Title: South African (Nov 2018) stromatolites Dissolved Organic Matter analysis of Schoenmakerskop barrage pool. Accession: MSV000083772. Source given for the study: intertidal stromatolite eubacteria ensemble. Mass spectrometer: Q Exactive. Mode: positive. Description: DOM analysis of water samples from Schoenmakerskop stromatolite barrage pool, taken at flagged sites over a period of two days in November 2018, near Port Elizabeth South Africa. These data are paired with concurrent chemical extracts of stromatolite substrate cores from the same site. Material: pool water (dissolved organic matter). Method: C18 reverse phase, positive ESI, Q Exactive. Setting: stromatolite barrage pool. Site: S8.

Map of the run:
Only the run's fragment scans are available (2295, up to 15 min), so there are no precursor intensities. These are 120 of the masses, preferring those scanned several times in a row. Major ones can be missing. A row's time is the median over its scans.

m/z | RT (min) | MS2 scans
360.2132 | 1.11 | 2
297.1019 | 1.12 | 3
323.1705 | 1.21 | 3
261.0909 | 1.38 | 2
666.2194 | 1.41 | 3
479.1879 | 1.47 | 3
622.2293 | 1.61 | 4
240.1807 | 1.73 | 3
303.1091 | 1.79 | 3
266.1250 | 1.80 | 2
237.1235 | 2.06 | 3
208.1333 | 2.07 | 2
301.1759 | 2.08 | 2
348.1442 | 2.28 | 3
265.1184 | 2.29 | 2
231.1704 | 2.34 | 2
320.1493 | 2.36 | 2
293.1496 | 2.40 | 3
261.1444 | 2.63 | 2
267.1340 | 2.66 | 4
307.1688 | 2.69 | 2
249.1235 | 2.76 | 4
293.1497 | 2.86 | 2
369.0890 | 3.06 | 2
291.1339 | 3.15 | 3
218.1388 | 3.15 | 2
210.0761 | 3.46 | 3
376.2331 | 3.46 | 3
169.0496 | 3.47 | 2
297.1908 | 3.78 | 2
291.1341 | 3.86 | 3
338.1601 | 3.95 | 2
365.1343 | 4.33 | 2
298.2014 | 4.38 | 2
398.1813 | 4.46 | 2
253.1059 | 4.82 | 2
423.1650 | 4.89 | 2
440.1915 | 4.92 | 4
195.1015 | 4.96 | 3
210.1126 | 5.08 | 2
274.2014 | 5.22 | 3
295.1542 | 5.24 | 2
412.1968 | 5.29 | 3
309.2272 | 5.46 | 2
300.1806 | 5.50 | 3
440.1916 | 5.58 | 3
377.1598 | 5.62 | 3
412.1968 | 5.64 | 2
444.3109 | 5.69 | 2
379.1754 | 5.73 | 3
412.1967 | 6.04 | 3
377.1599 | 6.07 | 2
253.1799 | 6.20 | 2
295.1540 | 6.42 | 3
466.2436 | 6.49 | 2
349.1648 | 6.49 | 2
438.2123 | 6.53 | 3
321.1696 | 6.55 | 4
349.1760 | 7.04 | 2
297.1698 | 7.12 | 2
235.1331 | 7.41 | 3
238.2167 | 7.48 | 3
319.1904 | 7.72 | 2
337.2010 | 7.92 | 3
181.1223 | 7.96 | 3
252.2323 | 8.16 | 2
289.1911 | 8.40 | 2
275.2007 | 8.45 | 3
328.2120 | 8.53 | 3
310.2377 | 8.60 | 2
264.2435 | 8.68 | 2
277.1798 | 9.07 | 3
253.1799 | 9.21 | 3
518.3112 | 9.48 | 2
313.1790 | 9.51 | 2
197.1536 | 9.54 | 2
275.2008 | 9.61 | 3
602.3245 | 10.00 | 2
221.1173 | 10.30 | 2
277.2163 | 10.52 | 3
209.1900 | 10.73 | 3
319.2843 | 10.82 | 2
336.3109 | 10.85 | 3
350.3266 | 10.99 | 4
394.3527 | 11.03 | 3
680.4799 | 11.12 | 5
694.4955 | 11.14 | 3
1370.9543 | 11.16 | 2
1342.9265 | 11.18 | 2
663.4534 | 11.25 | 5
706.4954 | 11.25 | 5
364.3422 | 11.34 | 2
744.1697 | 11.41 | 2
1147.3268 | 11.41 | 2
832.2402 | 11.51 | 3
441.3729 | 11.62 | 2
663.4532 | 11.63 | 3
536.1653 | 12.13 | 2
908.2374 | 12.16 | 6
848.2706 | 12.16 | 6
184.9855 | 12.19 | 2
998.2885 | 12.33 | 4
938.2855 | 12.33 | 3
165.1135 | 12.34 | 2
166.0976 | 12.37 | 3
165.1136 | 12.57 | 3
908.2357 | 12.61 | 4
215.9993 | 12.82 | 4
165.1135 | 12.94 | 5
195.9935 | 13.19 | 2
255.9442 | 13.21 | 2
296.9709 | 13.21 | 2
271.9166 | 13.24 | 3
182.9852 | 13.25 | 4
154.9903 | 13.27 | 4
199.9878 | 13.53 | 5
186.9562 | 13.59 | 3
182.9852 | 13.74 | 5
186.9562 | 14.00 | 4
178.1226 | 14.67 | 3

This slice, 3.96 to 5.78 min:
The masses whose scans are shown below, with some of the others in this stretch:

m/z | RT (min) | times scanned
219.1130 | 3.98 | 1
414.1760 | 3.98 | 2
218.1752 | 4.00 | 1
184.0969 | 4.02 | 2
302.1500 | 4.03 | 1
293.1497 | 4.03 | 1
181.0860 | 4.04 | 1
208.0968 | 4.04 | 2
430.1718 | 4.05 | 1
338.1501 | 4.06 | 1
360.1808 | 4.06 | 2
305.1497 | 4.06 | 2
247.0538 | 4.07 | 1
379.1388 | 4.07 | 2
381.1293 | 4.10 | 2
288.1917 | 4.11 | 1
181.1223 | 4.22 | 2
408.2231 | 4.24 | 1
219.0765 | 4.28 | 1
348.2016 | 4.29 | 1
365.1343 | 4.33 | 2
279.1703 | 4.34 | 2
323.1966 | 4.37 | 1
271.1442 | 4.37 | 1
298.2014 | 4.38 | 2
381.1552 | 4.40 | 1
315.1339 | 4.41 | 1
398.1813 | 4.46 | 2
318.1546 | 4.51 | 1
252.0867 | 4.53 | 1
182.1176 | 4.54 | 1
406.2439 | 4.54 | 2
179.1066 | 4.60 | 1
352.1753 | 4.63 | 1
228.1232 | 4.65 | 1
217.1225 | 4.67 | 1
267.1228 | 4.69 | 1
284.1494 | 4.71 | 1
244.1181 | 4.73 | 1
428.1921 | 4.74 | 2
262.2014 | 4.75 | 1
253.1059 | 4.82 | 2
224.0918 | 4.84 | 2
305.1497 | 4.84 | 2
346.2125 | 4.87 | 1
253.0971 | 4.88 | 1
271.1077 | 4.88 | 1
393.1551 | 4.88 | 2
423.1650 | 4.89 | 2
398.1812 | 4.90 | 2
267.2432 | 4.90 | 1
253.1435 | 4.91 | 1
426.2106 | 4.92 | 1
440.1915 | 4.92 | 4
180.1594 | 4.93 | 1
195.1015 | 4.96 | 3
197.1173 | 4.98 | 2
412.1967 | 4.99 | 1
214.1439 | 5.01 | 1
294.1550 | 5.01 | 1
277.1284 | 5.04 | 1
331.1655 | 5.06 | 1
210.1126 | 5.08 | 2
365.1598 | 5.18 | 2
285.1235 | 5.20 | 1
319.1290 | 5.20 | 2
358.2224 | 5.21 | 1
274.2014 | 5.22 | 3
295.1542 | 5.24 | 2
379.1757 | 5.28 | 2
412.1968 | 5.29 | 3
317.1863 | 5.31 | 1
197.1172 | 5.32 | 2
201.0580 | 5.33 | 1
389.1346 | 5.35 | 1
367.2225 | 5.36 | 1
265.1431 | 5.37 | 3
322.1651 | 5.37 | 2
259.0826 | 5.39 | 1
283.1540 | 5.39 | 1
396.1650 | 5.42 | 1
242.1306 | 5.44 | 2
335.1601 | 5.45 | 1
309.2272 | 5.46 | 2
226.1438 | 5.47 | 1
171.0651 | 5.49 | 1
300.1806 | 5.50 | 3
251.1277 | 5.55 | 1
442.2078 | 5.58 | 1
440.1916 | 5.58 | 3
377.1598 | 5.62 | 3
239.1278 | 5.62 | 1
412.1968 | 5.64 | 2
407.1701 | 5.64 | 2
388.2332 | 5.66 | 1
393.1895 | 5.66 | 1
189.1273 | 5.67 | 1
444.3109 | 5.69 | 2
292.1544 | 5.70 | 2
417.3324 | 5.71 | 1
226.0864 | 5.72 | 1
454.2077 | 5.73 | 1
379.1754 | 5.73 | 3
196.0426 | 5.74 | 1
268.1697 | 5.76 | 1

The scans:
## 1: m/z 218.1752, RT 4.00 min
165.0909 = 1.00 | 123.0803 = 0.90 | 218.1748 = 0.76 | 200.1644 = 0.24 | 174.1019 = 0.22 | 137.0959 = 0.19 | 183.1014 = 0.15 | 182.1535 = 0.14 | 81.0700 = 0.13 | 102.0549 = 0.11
The ion is C11H24NO3+.
Annotated peaks:
- 81.0700 = C6H9+
- 102.0549 = C4H8NO2+
- 137.0959 = C9H13O+
- 182.1535 = C11H20NO+ (2 H2O lost)
- 200.1644 = C11H22NO2+ (H2O lost)
- 218.1748 = C11H24NO3+ (precursor)

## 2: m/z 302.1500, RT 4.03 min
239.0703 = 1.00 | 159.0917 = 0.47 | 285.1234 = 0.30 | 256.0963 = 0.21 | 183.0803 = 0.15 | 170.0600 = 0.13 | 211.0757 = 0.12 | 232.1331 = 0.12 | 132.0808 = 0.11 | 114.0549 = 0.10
The ion is C16H20N3O3+. Class: Carboxylic acids and derivatives.
Annotated peaks:
- 114.0549 = C5H8NO2+
- 132.0808 = C9H10N+
- 159.0917 = C10H11N2+
- 170.0600 = C11H8NO+
- 183.0803 = C13H11O+
- 211.0757 = C14H11O2+ (C2H9N3O lost)
- 232.1331 = C14H18NO2+ (C2H2N2O lost)
- 256.0963 = C15H14NO3+ (CH6N2 lost)
- 285.1234 = C16H17N2O3+ (NH3 lost)

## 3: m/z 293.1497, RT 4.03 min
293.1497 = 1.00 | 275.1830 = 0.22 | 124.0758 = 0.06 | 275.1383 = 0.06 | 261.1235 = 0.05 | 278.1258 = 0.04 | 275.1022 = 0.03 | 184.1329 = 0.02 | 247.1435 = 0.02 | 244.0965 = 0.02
Tentative composition C15H21N2O4+. A better scan would help confirm this.

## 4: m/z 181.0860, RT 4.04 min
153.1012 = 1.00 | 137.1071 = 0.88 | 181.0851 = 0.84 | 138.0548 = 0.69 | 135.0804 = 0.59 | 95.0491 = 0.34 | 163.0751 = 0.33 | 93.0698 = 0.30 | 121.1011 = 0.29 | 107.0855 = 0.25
The ion is C10H13O3+.

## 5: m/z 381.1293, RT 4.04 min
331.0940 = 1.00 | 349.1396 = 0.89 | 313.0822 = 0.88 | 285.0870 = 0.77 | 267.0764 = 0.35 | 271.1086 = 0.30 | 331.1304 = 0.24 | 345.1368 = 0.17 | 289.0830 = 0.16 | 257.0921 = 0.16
C17H21N2O8+; most likely C17H20N2O8 as [M+H]+. No structure assigned.

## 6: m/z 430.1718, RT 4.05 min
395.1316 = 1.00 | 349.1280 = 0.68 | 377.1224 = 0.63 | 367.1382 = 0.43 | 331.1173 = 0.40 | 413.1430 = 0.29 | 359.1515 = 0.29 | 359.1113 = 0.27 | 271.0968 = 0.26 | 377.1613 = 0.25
C19H28NO10+; most likely C19H24O10 as [M+NH4]+. No structure assigned.
Annotated peaks:
- 271.0968 = C16H15O4+
- 331.1173 = C18H19O6+
- 349.1280 = C18H21O7+
- 359.1113 = C19H19O7+
- 367.1382 = C18H23O8+ (CH5NO2 lost)
- 377.1224 = C19H21O8+ (2 H2O + NH3 lost)
- 413.1430 = C19H25O10+ (NH3 lost)

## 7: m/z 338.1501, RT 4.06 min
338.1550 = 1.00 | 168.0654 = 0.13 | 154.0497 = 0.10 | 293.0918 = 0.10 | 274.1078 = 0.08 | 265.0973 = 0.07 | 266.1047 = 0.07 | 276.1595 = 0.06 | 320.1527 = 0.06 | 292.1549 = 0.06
Precursor loses C2H7N to 293.0918. Ranked ion formulas (unconfirmed): C19H20N3O3+, score 0.60. If right, neutral C19H19N3O3, [M+H]+. Under C19H20N3O3+: fragments: 293.0918 C17H13N2O3+, 265.0973 C16H13N2O2+, 168.0654 C8H10NO3+, 154.0497 C7H8NO3+. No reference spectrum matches.

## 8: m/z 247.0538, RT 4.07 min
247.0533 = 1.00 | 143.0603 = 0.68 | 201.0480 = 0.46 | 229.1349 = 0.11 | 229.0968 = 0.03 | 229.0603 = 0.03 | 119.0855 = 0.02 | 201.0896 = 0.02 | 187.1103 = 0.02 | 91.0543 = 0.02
[M+H]+ of C12H10N2O2S; best candidate, uncertain: Dihydrocamalexic acid, O=C(O)C1CSC(c2c[nH]c3ccccc23)=N1. Class: Carboxylic acids and derivatives.
Chance of each structure for C12H10N2O2S [M+H]+:
- Dihydrocamalexic acid, O=C(O)C1CSC(c2c[nH]c3ccccc23)=N1 57%
- O=C(O)C1CSC(c2cccc3[nH]ccc23)=N1 3%
- something else 40%
Annotated peaks:
- 143.0603 = C9H7N2+
- 201.0480 = C11H9N2S+ (CH2O2 lost)
- 247.0533 = C12H11N2O2S+ (precursor)

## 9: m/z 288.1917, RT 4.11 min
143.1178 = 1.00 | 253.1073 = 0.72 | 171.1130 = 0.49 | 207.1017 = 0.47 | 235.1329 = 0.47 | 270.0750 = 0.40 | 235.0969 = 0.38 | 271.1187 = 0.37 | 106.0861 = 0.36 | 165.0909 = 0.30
Low-mass fragments fit 171.1130 C8H15N2O2+, 143.1178 C7H15N2O+, 106.0861 C4H12NO2+. No formula scored well. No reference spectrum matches.

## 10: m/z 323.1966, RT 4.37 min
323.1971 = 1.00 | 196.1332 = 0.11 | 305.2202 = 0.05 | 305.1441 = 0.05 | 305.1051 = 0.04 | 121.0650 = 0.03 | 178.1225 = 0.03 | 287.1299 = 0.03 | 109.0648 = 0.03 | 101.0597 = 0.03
Tentatively Perindoprilat, CCCC(NC(C)C(=O)N1C(C(=O)O)CC2CCCCC21)C(=O)O or a related isomer (C17H28N2O5, [M+H-H2O]+). Another ion of the same compound would help confirm this.
Annotated peaks:
- 101.0597 = C5H9O2+
- 109.0648 = C7H9O+
- 121.0650 = C8H9O+
- 178.1225 = C11H16NO+
- 196.1332 = C11H18NO2+
- 323.1971 = C17H27N2O4+ (precursor)

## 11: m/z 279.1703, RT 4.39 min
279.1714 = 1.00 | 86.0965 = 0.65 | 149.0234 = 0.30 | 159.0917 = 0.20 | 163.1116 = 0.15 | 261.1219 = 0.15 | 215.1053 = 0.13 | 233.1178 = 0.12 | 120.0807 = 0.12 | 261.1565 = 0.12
C15H23N2O3+; most likely C15H22N2O3 as [M+H]+. No structure assigned.
Chance of each structure for C15H22N2O3 [M+H]+:
- tolycaine, CCN(CC)CC(=O)Nc1c(C)cccc1C(=O)OC 23%
- H-Leu-Phe-OH, CC(C)CC(N)C(=O)NC(Cc1ccccc1)C(=O)O 12%
- H-Ile-Phe, CCC(C)C(N)C(=O)NC(Cc1ccccc1)C(=O)O 7%
- something else 58%
Annotated peaks:
- 86.0965 = C5H12N+
- 120.0807 = C8H10N+
- 149.0234 = C8H5O3+
- 159.0917 = C10H11N2+
- 163.1116 = C11H15O+
- 233.1178 = C14H17O3+ (CH6N2 lost)
- 279.1714 = C15H23N2O3+ (precursor)

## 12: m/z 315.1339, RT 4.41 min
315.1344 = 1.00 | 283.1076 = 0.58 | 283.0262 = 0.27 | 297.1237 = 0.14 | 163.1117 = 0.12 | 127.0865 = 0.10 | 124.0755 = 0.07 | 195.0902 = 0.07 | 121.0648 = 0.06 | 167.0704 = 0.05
C17H19N2O4+; most likely C17H18N2O4 as [M+H]+. No structure assigned.
Annotated peaks:
- 121.0648 = C8H9O+
- 124.0755 = C7H10NO+
- 127.0865 = C6H11N2O+
- 163.1117 = C11H15O+
- 167.0704 = C9H11O3+
- 283.1076 = C16H15N2O3+ (CH4O lost)
- 297.1237 = C17H17N2O3+ (H2O lost)
- 315.1344 = C17H19N2O4+ (precursor)

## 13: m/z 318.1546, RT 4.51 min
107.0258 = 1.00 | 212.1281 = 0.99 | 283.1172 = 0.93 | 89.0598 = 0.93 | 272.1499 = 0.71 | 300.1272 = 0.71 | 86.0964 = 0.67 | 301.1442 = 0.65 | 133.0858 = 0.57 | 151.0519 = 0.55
The ion is C14H24NO7+.
Annotated peaks:
- 89.0598 = C4H9O2+
- 212.1281 = C11H18NO3+
- 272.1499 = C13H22NO5+ (CH2O2 lost)
- 283.1172 = C14H19O6+ (H2O + NH3 lost)

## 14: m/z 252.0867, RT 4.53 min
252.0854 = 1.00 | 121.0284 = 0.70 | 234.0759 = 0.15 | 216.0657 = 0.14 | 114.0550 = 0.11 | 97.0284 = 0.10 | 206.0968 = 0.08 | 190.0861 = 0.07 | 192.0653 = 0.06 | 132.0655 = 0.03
C12H14NO5+; most likely C12H13NO5 as [M+H]+. No structure assigned.
Chance of each structure for C12H13NO5 [M+H]+:
- O=C(O)CC(O)C1COC(c2ccccc2O)=N1 (in silico) 11%
- something else 89%
Annotated peaks:
- 97.0284 = C5H5O2+
- 114.0550 = C5H8NO2+
- 121.0284 = C7H5O2+
- 132.0655 = C5H10NO3+
- 190.0861 = C11H12NO2+ (CH2O3 lost)
- 192.0653 = C10H10NO3+ (C2H4O2 lost)
- 216.0657 = C12H10NO3+ (2 H2O lost)
- 234.0759 = C12H12NO4+ (H2O lost)
- 252.0854 = C12H14NO5+ (precursor)

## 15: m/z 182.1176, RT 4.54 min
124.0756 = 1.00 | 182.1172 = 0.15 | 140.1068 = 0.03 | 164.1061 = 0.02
C10H16NO2+; most likely C10H15NO2 as [M+H]+. No structure assigned.
Annotated peaks:
- 124.0756 = C7H10NO+ (C3H6O lost)
- 182.1172 = C10H16NO2+ (precursor)

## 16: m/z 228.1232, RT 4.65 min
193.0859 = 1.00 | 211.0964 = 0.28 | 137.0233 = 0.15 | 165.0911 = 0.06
The ion is C11H18NO4+.
Annotated peaks:
- 165.0911 = C10H13O2+ (CH5NO2 lost)
- 193.0859 = C11H13O3+ (H2O + NH3 lost)
- 211.0964 = C11H15O4+ (NH3 lost)

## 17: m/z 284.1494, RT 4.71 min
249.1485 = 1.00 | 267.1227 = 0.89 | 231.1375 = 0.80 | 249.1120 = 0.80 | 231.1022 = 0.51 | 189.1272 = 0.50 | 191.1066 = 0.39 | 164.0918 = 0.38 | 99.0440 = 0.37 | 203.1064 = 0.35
The ion is C14H22NO5+.
Annotated peaks:
- 99.0440 = C5H7O2+
- 164.0918 = C6H14NO4+
- 189.1272 = C13H17O+ (CH5NO4 lost)
- 191.1066 = C12H15O2+ (C2H7NO3 lost)
- 203.1064 = C13H15O2+
- 231.1022 = C14H15O3+ (2 H2O + NH3 lost)
- 249.1120 = C14H17O4+ (H2O + NH3 lost)
- 267.1227 = C14H19O5+ (NH3 lost)

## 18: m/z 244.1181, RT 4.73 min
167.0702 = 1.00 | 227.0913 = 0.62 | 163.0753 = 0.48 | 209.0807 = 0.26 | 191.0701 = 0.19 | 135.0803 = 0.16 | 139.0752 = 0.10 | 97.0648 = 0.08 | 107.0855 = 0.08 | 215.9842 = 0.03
The ion is C11H18NO5+.
Annotated peaks:
- 97.0648 = C6H9O+
- 107.0855 = C8H11+
- 139.0752 = C8H11O2+
- 163.0753 = C10H11O2+
- 167.0702 = C9H11O3+ (C2H7NO2 lost)
- 191.0701 = C11H11O3+ (2 H2O + NH3 lost)
- 209.0807 = C11H13O4+ (H2O + NH3 lost)
- 227.0913 = C11H15O5+ (NH3 lost)

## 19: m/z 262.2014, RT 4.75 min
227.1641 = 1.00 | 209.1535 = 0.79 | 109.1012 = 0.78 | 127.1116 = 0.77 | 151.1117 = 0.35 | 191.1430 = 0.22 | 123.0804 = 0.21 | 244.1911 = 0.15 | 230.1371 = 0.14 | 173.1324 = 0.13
The ion is C13H28NO4+.
Annotated peaks:
- 109.1012 = C8H13+
- 127.1116 = C8H15O+
- 151.1117 = C10H15O+
- 173.1324 = C13H17+
- 191.1430 = C13H19O+
- 209.1535 = C13H21O2+ (2 H2O + NH3 lost)
- 227.1641 = C13H23O3+ (H2O + NH3 lost)
- 244.1911 = C13H26NO3+ (H2O lost)

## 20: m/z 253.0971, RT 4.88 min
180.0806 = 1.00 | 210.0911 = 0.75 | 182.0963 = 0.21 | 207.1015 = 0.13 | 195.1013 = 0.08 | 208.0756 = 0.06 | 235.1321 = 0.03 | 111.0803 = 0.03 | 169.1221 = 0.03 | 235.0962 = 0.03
[M+H]+ of C15H12N2O2; best candidate, uncertain: Oxcarbazepine, NC(=O)N1c2ccccc2CC(=O)c2ccccc21. Class: Benzazepines.
Chance of each structure for C15H12N2O2 [M+H]+:
- Oxcarbazepine, NC(=O)N1c2ccccc2CC(=O)c2ccccc21 59%
- Carbamazepine-10,11-epoxide, NC(=O)N1c2ccccc2C2OC2c2ccccc21 19%
- something else 22%
Annotated peaks:
- 180.0806 = C13H10N+ (C2H3NO2 lost)
- 182.0963 = C13H12N+ (C2HNO2 lost)
- 208.0756 = C14H10NO+ (CH3NO lost)
- 210.0911 = C14H12NO+ (HNCO lost)

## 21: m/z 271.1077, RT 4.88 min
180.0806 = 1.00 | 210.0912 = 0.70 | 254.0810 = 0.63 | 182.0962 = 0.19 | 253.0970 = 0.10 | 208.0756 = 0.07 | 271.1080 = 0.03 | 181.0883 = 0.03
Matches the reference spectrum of 10,11-Dihydro-10,11-dihydroxycarbamazepine. Formula C15H14N2O3, ion [M+H]+, structure NC(=O)N1c2ccccc2C(O)C(O)c2ccccc21. Class: Benzazepines.
Annotated peaks:
- 180.0806 = C13H10N+ (C2H5NO3 lost)
- 182.0962 = C13H12N+ (C2H3NO3 lost)
- 208.0756 = C14H10NO+ (CH5NO2 lost)
- 210.0912 = C14H12NO+ (CH3NO2 lost)
- 253.0970 = C15H13N2O2+ (H2O lost)
- 254.0810 = C15H12NO3+ (NH3 lost)
- 271.1080 = C15H15N2O3+ (precursor)

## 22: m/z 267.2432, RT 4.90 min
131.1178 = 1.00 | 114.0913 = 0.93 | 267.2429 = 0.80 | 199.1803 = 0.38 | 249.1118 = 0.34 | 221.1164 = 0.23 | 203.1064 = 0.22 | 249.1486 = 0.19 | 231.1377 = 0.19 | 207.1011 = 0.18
The ion is C16H31N2O+. Another ion of the same compound would help confirm this.
Annotated peaks:
- 114.0913 = C6H12NO+
- 131.1178 = C6H15N2O+
- 199.1803 = C11H23N2O+ (C5H8 lost)
- 267.2429 = C16H31N2O+ (precursor)

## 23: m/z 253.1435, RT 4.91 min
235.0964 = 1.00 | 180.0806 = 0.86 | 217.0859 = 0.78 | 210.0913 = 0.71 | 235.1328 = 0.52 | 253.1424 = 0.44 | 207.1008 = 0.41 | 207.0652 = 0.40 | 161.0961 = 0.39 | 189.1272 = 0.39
C14H21O4+; most likely C14H20O4 as [M+H]+. No structure assigned.
Annotated peaks:
- 161.0961 = C11H13O+ (C3H8O3 lost)
- 189.1272 = C13H17O+ (CH2O2 + H2O lost)
- 207.1008 = C12H15O3+ (C2H6O lost)
- 235.1328 = C14H19O3+ (H2O lost)
- 253.1424 = C14H21O4+ (precursor)

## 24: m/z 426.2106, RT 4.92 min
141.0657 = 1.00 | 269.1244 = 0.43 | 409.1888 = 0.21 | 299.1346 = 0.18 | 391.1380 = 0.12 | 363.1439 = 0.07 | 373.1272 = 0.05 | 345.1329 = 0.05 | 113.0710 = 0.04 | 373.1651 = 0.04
Tentative composition C21H32NO8+. This spectrum alone may not be enough to confirm it. Much of the strong signal is not assigned to this ion.

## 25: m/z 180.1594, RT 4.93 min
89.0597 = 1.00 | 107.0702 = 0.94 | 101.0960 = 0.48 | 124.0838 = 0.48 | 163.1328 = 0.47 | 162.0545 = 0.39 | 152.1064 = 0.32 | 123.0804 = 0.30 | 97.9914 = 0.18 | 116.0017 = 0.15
Tentative composition C8H22NO3+.
Annotated peaks:
- 89.0597 = C4H9O2+
- 101.0960 = C6H13O+
- 107.0702 = C4H11O3+ (C4H11N lost)
- 163.1328 = C8H19O3+ (NH3 lost)

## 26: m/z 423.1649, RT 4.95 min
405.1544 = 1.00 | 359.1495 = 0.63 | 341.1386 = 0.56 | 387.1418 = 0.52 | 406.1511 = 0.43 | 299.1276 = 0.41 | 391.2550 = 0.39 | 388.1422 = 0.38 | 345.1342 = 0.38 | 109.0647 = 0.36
The ion is C21H27O9+. Class: Prenol lipids.
Annotated peaks:
- 109.0647 = C7H9O+
- 299.1276 = C18H19O4+
- 341.1386 = C20H21O5+
- 345.1342 = C19H21O6+ (C2H6O3 lost)
- 359.1495 = C20H23O6+ (CH2O2 + H2O lost)
- 405.1544 = C21H25O8+ (H2O lost)

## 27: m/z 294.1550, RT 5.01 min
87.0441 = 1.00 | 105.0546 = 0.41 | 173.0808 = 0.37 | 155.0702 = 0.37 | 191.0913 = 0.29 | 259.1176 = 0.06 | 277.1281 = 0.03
The ion is C12H24NO7+. Class: Carboxylic acids and derivatives.
Annotated peaks:
- 87.0441 = C4H7O2+
- 105.0546 = C4H9O3+
- 155.0702 = C8H11O3+
- 173.0808 = C8H13O4+
- 191.0913 = C8H15O5+
- 259.1176 = C12H19O6+ (H2O + NH3 lost)

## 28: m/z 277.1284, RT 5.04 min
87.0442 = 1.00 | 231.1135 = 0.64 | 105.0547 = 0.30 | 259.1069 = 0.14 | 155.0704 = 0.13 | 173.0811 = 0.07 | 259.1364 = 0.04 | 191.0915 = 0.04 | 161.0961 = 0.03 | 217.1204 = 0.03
Tentatively 3R-[3R-(3R-Hydroxybutyryloxy)-butyryloxy)buteric acid, CC(O)CC(=O)OC(C)CC(=O)OC(C)CC(=O)O or a related isomer (C12H20O7, [M+H]+).
Chance of each structure for C12H20O7 [M+H]+:
- 3R-[3R-(3R-Hydroxybutyryloxy)-butyryloxy)buteric acid, CC(O)CC(=O)OC(C)CC(=O)OC(C)CC(=O)O 37%
- something else 63%
Annotated peaks:
- 87.0442 = C4H7O2+
- 105.0547 = C4H9O3+
- 155.0704 = C8H11O3+
- 173.0811 = C8H13O4+

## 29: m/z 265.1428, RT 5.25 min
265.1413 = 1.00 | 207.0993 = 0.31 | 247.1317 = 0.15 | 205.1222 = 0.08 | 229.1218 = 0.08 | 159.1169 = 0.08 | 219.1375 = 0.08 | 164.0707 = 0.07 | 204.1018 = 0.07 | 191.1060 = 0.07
Precursor loses H2O to 247.1317, 2 H2O to 229.1218, CH2O2 to 219.1375, C2H4O2 to 205.1222. Low-mass fragments fit 159.1169 C12H15+. No formula scored well. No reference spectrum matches.

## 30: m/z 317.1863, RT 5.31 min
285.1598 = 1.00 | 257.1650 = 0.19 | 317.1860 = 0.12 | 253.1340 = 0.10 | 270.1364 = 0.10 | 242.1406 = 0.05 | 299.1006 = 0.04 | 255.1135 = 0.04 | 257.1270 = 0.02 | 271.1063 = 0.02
C18H25N2O3+; most likely C18H24N2O3 as [M+H]+. No structure assigned.
Chance of each structure for C18H24N2O3 [M+H]+:
- Amquinate, CCCc1cc2c(O)c(C(=O)OC)cnc2cc1N(CC)CC 42%
- CCC1=C(C)C(=O)NC1=Cc1[nH]c(C)c(C)c1CCC(=O)OC 3%
- something else 55%
Annotated peaks:
- 253.1340 = C16H17N2O+
- 255.1135 = C15H15N2O2+
- 257.1650 = C16H21N2O+ (C2H4O2 lost)
- 270.1364 = C16H18N2O2+•
- 285.1598 = C17H21N2O2+ (CH4O lost)
- 317.1860 = C18H25N2O3+ (precursor)

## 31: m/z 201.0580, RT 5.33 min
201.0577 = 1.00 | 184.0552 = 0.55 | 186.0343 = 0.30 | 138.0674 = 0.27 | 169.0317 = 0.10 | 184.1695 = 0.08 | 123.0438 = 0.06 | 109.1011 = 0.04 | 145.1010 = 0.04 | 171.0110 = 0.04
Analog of Tolmesoxide (COc1cc(C)c([S+](C)[O-])cc1OC); mass difference -14.0157, -CH2. So [M+H]+ of C9H12O3S. The link is tentative.
Annotated peaks:
- 123.0438 = C7H7O2+ (C2H6OS lost)
- 138.0674 = C8H10O2+•
- 169.0317 = C8H9O2S+ (CH4O lost)
- 171.0110 = C7H7O3S+ (C2H6 lost)
- 184.0552 = C9H12O2S+•
- 186.0343 = C8H10O3S+•
- 201.0577 = C9H13O3S+ (precursor)

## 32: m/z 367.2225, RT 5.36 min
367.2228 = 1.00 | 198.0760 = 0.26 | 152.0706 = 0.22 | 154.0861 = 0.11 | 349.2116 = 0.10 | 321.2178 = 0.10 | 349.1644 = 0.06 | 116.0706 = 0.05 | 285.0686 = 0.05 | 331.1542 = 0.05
The ion is C19H31N2O5+.
Annotated peaks:
- 116.0706 = C5H10NO2+
- 152.0706 = C8H10NO2+
- 154.0861 = C8H12NO2+
- 198.0760 = C9H12NO4+
- 321.2178 = C18H29N2O3+ (CH2O2 lost)
- 349.2116 = C19H29N2O4+ (H2O lost)
- 367.2228 = C19H31N2O5+ (precursor)

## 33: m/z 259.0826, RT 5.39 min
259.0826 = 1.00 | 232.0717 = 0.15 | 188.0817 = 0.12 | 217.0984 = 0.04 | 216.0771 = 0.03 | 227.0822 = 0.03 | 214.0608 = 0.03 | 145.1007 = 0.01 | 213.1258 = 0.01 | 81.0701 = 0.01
C12H11N4O3+; most likely C12H10N4O3 as [M+H]+. No structure assigned. Class: Pteridines and derivatives.
Annotated peaks:
- 188.0817 = C10H10N3O+ (C2HNO2 lost)
- 214.0608 = C11H8N3O2+ (CH3NO lost)
- 216.0771 = C11H10N3O2+ (HNCO lost)
- 232.0717 = C11H10N3O3+ (HCN lost)
- 259.0826 = C12H11N4O3+ (precursor)

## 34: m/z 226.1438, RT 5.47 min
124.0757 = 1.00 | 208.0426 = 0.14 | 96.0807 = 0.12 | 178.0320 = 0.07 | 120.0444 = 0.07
The ion is C12H20NO3+.
Annotated peaks:
- 96.0807 = C6H10N+
- 120.0444 = C7H6NO+
- 124.0757 = C7H10NO+

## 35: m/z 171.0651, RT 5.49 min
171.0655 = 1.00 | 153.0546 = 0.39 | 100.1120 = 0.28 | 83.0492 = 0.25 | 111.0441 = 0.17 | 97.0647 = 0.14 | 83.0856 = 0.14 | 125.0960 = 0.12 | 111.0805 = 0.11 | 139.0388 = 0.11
C8H11O4+; most likely C8H10O4 as [M+H]+. No structure assigned.
Annotated peaks:
- 83.0492 = C5H7O+ (C3H4O3 lost)
- 83.0856 = C6H11+ (C2O4 lost)
- 97.0647 = C6H9O+ (C2H2O3 lost)
- 111.0441 = C6H7O2+ (C2H4O2 lost)
- 139.0388 = C7H7O3+ (CH4O lost)
- 153.0546 = C8H9O3+ (H2O lost)
- 171.0655 = C8H11O4+ (precursor)

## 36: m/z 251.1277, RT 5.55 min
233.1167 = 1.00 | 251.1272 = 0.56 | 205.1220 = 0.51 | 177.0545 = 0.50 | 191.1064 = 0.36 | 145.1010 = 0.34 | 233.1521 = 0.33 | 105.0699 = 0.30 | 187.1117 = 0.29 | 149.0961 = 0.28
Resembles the [M+H]+ spectrum of parthenolide (C=C1C(=O)OC2C1CCC(C)=CCCC1(C)OC21, m/z 249.1485); the precursor differs by +O -CH2. Formula C14H18O4, [M+H]+. The scaffold is a hypothesis.
Annotated peaks:
- 105.0699 = C8H9+
- 145.1010 = C11H13+
- 149.0961 = C10H13O+
- 177.0545 = C10H9O3+ (C4H10O lost)
- 187.1117 = C13H15O+ (CH2O2 + H2O lost)
- 191.1064 = C12H15O2+ (C2H4O2 lost)
- 205.1220 = C13H17O2+ (CH2O2 lost)
- 233.1167 = C14H17O3+ (H2O lost)
- 251.1272 = C14H19O4+ (precursor)

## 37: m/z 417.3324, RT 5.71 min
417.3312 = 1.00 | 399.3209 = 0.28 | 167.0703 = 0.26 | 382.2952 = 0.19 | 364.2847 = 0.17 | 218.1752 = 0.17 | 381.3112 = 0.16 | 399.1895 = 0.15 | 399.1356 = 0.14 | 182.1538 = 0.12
Formula only (level 4): C22H44N2O5, [M+H]+.
Annotated peaks:
- 167.0703 = C9H11O3+
- 182.1538 = C11H20NO+
- 218.1752 = C11H24NO3+
- 364.2847 = C22H38NO3+ (2 H2O + NH3 lost)
- 381.3112 = C22H41N2O3+ (2 H2O lost)
- 382.2952 = C22H40NO4+ (H2O + NH3 lost)
- 399.3209 = C22H43N2O4+ (H2O lost)
- 417.3312 = C22H45N2O5+ (precursor)

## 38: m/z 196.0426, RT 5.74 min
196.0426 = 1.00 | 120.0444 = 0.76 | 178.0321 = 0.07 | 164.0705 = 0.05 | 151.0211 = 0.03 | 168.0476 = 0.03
The ion is C9H10NO2S+.
Annotated peaks:
- 120.0444 = C7H6NO+ (C2H4OS lost)
- 151.0211 = C8H7OS+ (CH3NO lost)
- 164.0705 = C9H10NO2+ (S lost)
- 178.0321 = C9H8NOS+ (H2O lost)
- 196.0426 = C9H10NO2S+ (precursor)

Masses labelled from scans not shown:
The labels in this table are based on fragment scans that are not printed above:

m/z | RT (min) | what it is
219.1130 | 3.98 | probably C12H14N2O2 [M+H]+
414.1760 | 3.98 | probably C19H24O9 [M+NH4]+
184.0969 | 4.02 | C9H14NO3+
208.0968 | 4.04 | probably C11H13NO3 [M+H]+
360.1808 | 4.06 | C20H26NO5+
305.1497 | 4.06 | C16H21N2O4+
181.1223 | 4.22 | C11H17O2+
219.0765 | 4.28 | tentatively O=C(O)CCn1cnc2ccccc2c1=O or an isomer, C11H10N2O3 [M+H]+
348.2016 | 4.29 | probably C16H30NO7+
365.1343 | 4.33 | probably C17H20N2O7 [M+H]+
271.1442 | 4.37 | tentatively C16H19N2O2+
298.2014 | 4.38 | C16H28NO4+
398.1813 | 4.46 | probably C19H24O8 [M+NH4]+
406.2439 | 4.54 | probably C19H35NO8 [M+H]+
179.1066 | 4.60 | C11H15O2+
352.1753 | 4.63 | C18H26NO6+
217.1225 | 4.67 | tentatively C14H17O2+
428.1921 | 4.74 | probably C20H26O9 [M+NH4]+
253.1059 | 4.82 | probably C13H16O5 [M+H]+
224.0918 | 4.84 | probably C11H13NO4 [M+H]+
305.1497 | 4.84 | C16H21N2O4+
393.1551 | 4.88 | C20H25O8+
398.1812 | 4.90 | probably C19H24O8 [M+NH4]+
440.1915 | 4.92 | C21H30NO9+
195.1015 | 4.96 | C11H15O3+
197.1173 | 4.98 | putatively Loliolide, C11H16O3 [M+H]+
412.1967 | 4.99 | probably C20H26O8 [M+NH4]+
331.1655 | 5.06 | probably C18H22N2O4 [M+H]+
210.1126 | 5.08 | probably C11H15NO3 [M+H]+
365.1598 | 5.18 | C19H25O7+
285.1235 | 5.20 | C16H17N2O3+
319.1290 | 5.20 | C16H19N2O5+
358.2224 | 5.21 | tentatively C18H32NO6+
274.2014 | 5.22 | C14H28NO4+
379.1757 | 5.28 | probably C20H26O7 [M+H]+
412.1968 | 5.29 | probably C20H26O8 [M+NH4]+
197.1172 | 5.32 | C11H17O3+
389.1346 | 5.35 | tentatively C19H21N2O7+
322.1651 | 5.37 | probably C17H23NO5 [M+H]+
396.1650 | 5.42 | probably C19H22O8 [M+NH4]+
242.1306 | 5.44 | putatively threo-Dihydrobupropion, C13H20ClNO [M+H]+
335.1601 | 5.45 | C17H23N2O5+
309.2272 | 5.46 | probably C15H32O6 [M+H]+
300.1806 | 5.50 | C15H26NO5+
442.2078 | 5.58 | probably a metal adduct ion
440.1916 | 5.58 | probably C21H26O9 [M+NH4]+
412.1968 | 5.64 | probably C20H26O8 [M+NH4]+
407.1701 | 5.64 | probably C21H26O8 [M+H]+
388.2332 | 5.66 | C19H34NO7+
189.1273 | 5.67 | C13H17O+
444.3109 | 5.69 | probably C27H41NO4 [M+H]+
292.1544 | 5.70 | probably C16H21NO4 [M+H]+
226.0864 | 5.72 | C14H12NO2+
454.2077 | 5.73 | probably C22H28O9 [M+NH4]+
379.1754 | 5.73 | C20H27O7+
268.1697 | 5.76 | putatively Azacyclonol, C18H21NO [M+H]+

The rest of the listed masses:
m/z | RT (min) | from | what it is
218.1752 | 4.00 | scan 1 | C11H24NO3+
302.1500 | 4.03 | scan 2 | C16H20N3O3+
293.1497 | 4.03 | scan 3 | tentatively C15H21N2O4+
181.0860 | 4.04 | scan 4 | probably C10H13O3+
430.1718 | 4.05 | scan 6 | probably C19H24O10 [M+NH4]+
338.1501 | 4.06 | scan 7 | unknown
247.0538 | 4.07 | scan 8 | tentatively Dihydrocamalexic acid, C12H10N2O2S [M+H]+
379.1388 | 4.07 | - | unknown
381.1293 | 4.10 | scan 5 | probably C17H20N2O8 [M+H]+
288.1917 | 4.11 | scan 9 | unknown
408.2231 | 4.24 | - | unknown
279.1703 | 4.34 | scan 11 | probably C15H22N2O3 [M+H]+
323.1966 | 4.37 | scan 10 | tentatively Perindoprilat or an isomer, C17H28N2O5 [M+H-H2O]+
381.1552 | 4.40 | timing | probably [M+H]+ of the molecule that gives 398.1813 (C19H24O8)
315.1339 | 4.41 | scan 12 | probably C17H18N2O4 [M+H]+
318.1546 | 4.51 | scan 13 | C14H24NO7+
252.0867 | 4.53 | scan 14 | probably C12H13NO5 [M+H]+
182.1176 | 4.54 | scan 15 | probably C10H15NO2 [M+H]+
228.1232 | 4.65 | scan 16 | C11H18NO4+
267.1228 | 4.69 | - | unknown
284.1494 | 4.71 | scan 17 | C14H22NO5+
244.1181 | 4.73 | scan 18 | C11H18NO5+
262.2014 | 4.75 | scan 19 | C13H28NO4+
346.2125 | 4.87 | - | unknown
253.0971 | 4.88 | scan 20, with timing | tentatively Oxcarbazepine, C15H12N2O2 [M+H]+, though it may just be [M+H-H2O]+ of the molecule that gives 271.1077 (putatively 10,11-Dihydro-10,11-dihydroxycarbamazepine)
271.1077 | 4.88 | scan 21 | putatively 10,11-Dihydro-10,11-dihydroxycarbamazepine, C15H14N2O3 [M+H]+
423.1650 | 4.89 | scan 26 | C21H27O9+
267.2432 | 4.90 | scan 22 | probably C16H31N2O+
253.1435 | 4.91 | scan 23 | probably C14H20O4 [M+H]+
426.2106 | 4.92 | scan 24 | tentatively C21H32NO8+ (the spectrum may be mixed)
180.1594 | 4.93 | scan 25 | tentatively C8H22NO3+
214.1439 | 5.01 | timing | probably [M+NH4]+ of the molecule that gives 197.1173 (putatively Loliolide)
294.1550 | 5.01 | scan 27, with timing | probably [M+NH4]+ of the molecule that gives 277.1284 (C12H20O7)
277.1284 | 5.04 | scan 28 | tentatively 3R-[3R-(3R-Hydroxybutyryloxy)-butyryloxy)buteric acid or an isomer, C12H20O7 [M+H]+
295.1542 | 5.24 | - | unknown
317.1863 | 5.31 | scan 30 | probably C18H24N2O3 [M+H]+
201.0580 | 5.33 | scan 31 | probably C9H12O3S [M+H]+
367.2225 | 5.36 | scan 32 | C19H31N2O5+
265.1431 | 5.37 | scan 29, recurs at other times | unknown (perhaps background, or a peak's tail)
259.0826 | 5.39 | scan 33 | probably C12H10N4O3 [M+H]+
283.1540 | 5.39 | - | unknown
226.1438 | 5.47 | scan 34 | C12H20NO3+
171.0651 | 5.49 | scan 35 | probably C8H10O4 [M+H]+
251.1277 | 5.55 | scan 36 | probably C14H18O4 [M+H]+
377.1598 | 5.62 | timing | probably [M+H-H2O]+ of the molecule that gives 412.1968 (C20H26O8)
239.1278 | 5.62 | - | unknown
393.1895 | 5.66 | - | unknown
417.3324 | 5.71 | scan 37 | probably C22H44N2O5 [M+H]+
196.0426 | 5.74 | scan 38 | C9H10NO2S+

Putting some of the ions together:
- At 4.46 min, 2 masses probably come from one molecule, C19H24O8: 398.1813 [M+NH4]+ and 381.1552 [M+H]+.
- At 4.98 min, 2 masses probably come from one molecule, putatively Loliolide (C11H16O3): 197.1173 [M+H]+ and 214.1439 [M+NH4]+.
- At 5.04 min, 2 masses probably come from one molecule, tentatively 3R-[3R-(3R-Hydroxybutyryloxy)-butyryloxy)buteric acid or an isomer (C12H20O7): 277.1284 [M+H]+ and 294.1550 [M+NH4]+.
- At 5.64 min, 2 masses probably come from one molecule, C20H26O8: 412.1968 [M+NH4]+ and 377.1598 [M+H-H2O]+.